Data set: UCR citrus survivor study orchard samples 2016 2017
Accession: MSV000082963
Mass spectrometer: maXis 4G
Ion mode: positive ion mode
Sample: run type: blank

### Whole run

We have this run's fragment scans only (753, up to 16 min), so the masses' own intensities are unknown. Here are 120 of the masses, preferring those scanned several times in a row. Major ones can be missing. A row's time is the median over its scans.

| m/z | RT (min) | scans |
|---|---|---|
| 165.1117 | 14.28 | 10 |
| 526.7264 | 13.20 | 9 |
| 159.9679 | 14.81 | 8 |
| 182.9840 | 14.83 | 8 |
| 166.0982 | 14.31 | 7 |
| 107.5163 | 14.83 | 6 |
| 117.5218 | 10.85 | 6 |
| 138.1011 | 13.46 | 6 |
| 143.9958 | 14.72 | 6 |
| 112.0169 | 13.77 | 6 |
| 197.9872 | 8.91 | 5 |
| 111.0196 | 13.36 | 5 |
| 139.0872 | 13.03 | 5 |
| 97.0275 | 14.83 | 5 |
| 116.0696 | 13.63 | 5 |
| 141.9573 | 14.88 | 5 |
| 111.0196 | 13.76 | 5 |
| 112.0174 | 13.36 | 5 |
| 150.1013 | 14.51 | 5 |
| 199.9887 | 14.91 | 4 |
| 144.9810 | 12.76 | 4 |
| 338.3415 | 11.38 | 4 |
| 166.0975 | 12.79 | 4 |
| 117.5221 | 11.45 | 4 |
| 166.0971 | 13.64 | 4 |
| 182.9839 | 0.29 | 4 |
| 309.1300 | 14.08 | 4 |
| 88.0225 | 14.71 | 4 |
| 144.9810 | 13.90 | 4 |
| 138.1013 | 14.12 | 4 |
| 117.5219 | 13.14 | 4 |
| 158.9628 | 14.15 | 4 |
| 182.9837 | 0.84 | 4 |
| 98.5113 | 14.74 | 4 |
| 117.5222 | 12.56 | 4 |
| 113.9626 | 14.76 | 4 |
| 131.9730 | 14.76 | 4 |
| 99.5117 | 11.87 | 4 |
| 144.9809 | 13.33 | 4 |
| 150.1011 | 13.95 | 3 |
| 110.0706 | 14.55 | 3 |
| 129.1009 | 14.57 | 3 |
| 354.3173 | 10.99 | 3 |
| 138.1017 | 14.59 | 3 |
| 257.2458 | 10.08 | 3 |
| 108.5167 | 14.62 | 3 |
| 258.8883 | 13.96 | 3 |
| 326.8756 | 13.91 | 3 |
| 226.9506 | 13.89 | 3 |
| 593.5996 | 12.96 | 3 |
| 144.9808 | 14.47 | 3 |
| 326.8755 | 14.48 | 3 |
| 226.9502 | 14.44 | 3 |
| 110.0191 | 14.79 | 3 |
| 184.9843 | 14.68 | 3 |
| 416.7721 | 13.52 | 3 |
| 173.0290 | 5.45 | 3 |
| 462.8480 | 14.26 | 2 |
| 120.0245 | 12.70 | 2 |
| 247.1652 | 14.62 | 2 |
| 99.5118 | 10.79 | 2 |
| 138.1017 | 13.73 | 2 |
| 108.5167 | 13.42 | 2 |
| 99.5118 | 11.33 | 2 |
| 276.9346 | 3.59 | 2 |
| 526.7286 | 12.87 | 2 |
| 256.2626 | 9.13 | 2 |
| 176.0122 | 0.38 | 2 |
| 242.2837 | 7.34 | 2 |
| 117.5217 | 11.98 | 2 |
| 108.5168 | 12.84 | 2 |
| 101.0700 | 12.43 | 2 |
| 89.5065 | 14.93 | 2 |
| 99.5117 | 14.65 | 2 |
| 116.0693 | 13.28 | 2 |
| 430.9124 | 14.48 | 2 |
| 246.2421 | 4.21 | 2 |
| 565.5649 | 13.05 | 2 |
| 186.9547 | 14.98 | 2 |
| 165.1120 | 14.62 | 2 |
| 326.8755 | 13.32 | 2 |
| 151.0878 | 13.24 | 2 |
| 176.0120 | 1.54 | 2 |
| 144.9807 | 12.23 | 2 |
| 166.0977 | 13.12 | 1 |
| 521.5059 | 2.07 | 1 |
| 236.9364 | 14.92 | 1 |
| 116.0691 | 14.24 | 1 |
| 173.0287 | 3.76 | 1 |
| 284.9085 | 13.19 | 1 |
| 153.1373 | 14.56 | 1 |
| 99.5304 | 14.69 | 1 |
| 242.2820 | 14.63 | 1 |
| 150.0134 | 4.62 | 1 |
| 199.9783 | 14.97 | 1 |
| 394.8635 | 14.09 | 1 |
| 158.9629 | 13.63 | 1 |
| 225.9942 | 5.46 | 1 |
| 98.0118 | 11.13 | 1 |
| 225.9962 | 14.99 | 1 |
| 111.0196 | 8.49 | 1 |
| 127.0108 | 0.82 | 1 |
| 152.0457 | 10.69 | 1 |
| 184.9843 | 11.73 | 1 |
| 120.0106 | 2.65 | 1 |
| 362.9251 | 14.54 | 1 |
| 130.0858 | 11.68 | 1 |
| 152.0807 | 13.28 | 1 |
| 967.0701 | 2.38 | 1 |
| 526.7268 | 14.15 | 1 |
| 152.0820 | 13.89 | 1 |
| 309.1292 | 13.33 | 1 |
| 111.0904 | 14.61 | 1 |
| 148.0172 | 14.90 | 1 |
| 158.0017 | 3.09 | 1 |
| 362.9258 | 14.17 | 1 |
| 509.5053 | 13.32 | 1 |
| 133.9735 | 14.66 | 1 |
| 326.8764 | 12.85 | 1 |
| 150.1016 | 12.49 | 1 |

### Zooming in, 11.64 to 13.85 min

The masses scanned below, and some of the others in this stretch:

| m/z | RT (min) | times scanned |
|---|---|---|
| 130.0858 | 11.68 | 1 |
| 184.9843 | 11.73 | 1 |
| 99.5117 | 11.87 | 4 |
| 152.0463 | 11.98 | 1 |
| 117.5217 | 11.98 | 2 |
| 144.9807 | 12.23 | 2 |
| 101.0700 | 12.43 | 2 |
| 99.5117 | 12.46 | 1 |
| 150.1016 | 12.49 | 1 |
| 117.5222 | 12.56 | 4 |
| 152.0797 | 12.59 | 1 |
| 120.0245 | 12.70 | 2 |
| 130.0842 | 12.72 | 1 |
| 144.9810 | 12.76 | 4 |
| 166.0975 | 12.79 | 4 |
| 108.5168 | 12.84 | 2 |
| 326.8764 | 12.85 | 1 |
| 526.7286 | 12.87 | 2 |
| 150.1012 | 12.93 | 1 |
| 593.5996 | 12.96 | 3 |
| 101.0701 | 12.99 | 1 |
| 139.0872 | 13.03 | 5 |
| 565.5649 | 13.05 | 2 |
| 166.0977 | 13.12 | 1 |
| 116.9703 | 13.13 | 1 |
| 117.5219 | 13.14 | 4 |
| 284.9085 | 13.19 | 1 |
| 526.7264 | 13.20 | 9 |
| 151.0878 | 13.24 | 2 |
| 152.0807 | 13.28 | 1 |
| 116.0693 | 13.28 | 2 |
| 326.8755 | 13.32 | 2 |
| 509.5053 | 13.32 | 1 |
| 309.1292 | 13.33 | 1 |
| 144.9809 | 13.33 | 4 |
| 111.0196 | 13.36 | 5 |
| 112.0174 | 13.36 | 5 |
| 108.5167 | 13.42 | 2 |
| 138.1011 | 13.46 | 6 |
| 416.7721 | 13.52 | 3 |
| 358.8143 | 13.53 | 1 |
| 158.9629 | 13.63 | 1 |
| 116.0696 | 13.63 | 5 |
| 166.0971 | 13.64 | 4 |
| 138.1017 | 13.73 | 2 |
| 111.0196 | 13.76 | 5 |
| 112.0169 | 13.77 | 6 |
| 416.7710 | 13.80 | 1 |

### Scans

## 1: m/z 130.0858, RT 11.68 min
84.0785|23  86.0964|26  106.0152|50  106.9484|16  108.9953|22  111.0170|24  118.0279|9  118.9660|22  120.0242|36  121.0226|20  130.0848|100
C6H12NO2+; most likely C6H11NO2 as [M+H]+. No structure assigned.

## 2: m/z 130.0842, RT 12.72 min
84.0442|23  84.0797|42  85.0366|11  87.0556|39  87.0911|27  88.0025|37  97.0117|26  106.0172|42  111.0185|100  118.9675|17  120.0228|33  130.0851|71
Mass differences fit CH2O2 to 84.0797.

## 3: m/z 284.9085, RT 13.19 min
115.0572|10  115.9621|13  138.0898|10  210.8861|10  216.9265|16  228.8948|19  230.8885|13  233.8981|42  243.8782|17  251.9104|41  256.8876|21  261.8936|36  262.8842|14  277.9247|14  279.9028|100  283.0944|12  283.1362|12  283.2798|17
Likely inorganic or metal-containing ion. A better scan would help confirm this.

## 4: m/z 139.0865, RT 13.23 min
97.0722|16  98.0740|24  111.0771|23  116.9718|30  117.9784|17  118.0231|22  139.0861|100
Ion formula probably C7H11N2O+. A better scan would help confirm this.

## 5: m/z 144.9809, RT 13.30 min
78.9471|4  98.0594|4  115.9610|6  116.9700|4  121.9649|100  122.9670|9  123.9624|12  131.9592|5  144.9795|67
Likely inorganic or metal-containing ion.

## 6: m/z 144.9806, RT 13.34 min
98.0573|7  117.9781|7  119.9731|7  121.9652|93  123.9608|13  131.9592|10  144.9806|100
Likely inorganic or metal-containing ion.

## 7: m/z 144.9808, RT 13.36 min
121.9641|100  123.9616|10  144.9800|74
Likely inorganic or metal-containing ion.

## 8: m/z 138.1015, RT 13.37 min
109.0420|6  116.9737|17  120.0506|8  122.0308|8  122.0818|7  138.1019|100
Ion formula probably C7H12N3+. A better scan would help confirm this.

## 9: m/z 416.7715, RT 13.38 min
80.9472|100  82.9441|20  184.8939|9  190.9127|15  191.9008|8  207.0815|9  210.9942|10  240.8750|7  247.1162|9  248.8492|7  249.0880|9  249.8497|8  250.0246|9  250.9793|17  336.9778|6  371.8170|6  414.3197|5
Likely inorganic or metal-containing ion. A better scan would help confirm this.

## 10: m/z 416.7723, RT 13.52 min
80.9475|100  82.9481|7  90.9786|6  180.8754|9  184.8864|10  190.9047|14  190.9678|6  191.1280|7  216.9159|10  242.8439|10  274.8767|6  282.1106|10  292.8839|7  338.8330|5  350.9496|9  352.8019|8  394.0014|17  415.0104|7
Likely inorganic or metal-containing ion.

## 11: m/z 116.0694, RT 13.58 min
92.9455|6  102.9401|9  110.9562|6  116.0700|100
The ion is C5H10NO2+. A better scan would help confirm this.

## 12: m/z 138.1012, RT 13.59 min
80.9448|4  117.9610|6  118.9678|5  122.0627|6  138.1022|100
Ion formula probably C7H12N3+. A better scan would help confirm this.

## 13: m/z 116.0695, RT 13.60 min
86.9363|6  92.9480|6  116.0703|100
The ion is C5H10NO2+. A better scan would help confirm this.

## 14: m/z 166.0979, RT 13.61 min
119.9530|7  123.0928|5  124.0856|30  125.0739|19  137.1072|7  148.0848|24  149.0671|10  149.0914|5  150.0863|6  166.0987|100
Ion formula probably C8H12N3O+. A better scan would help confirm this.

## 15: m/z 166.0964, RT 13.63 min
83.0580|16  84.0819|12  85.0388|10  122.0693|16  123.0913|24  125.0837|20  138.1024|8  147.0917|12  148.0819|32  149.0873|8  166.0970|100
Ion formula probably C8H12N3O+. A better scan would help confirm this.

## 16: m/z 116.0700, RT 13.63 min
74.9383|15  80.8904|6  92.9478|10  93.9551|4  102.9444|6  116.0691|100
Ion formula probably C5H10NO2+. A better scan would help confirm this.

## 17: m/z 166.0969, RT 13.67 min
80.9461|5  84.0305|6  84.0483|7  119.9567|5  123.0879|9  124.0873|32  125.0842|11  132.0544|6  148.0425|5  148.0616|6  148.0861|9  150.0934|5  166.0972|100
C8H12N3O+; most likely C8H11N3O as [M+H]+. No structure assigned. A better scan would help confirm this.
Possible structures for C8H11N3O [M+H]+ (probability):
N-(2,5-dimethylpyrimidin-4-yl)acetamide, CC(=O)Nc1nc(C)ncc1C (in silico) 7%
CC(=O)Nc1cnc(C)nc1C (in silico) 3%
CC(=O)Nc1nc(C)cnc1C (in silico) 3%
something else 87%
Annotated peaks:
124.0873 C6H10N3+
132.0544 C7H6N3+
148.0861 C8H10N3+
166.0972 C8H12N3O+ precursor

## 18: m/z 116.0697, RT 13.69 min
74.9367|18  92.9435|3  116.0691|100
Ion formula probably C5H10NO2+.

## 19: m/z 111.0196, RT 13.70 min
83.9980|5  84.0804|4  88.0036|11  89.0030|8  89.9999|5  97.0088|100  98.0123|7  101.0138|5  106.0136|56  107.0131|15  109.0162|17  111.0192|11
Ion formula probably C2H8O3P+. A better scan would help confirm this. Some main peaks are unassigned, so the spectrum may be mixed.

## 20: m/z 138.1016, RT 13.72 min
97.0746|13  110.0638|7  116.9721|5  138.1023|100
Ion formula probably C7H12N3+. A better scan would help confirm this.
Annotated peaks:
97.0746 C5H9N2+
138.1023 C7H12N3+ precursor

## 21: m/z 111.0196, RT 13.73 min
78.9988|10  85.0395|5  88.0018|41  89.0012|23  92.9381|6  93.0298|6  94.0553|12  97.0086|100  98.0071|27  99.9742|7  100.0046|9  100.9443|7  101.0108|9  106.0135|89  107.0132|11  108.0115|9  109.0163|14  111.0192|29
Ion formula probably C2H8O3P+. A better scan would help confirm this. Some main peaks are unassigned, so the spectrum may be mixed.

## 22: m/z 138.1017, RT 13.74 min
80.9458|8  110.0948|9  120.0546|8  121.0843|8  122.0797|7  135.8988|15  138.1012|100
Ion formula probably C7H12N3+. A better scan would help confirm this.

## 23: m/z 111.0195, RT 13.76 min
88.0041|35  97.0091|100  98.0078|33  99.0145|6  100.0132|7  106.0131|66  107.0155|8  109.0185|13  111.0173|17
Ion formula probably C2H8O3P+. A better scan would help confirm this. Some main peaks are unassigned, so the spectrum may be mixed.

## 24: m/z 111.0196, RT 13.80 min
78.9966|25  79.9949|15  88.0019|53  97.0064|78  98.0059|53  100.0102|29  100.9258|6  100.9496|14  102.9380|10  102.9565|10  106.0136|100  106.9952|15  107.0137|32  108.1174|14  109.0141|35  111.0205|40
Ion formula probably C2H8O3P+. A better scan would help confirm this. Some main peaks are unassigned, so the spectrum may be mixed.

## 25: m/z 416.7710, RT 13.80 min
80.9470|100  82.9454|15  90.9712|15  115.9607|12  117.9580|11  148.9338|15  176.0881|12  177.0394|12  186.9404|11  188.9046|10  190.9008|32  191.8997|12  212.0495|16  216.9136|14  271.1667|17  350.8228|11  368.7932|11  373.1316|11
Likely inorganic or metal-containing ion. A better scan would help confirm this.

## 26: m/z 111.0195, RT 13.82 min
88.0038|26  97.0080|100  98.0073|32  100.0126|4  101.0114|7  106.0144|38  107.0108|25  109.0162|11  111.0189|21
Ion formula probably C2H8O3P+. A better scan would help confirm this. Some main peaks are unassigned, so the spectrum may be mixed.

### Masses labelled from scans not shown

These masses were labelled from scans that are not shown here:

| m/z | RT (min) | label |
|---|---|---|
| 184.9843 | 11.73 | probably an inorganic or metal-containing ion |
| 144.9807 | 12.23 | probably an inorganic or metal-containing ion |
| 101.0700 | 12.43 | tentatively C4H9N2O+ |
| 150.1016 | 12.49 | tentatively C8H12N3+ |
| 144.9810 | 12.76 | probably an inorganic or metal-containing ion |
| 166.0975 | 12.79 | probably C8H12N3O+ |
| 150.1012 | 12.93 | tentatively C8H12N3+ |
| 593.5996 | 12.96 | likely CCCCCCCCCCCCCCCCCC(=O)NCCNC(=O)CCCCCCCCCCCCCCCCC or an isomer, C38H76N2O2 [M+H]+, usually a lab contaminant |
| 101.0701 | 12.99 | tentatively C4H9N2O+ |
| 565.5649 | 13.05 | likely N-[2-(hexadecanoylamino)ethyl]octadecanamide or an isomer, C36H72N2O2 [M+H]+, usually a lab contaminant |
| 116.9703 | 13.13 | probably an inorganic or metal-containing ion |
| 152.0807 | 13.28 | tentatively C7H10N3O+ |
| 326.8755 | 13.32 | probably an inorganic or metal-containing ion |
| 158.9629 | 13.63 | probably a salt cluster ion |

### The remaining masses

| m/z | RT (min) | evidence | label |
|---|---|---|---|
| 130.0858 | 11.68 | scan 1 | probably C6H11NO2 [M+H]+ |
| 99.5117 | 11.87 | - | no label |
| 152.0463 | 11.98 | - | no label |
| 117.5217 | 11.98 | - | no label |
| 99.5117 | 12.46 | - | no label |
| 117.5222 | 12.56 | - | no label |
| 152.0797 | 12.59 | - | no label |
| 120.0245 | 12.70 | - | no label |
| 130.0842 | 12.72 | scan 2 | no label |
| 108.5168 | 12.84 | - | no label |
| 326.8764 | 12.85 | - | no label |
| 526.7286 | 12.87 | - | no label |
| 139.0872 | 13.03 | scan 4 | tentatively C7H11N2O+ |
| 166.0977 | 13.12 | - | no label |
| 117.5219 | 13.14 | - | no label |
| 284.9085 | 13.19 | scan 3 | probably an inorganic or metal-containing ion |
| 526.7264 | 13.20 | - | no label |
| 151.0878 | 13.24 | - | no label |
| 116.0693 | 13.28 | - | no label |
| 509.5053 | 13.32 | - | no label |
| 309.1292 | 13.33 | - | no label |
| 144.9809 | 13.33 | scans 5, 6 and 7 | probably an inorganic or metal-containing ion |
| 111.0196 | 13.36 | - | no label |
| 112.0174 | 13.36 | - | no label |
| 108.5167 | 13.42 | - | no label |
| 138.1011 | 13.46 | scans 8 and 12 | tentatively C7H12N3+ |
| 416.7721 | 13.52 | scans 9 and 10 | probably an inorganic or metal-containing ion |
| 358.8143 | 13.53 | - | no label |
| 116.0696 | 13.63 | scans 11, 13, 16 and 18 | probably C5H10NO2+ |
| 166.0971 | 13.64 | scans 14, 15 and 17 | probably C8H11N3O [M+H]+ |
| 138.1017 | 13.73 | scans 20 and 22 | tentatively C7H12N3+ |
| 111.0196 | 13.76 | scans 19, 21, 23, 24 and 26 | tentatively C2H8O3P+ (the spectrum may be mixed) |
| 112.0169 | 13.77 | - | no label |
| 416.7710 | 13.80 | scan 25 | probably an inorganic or metal-containing ion |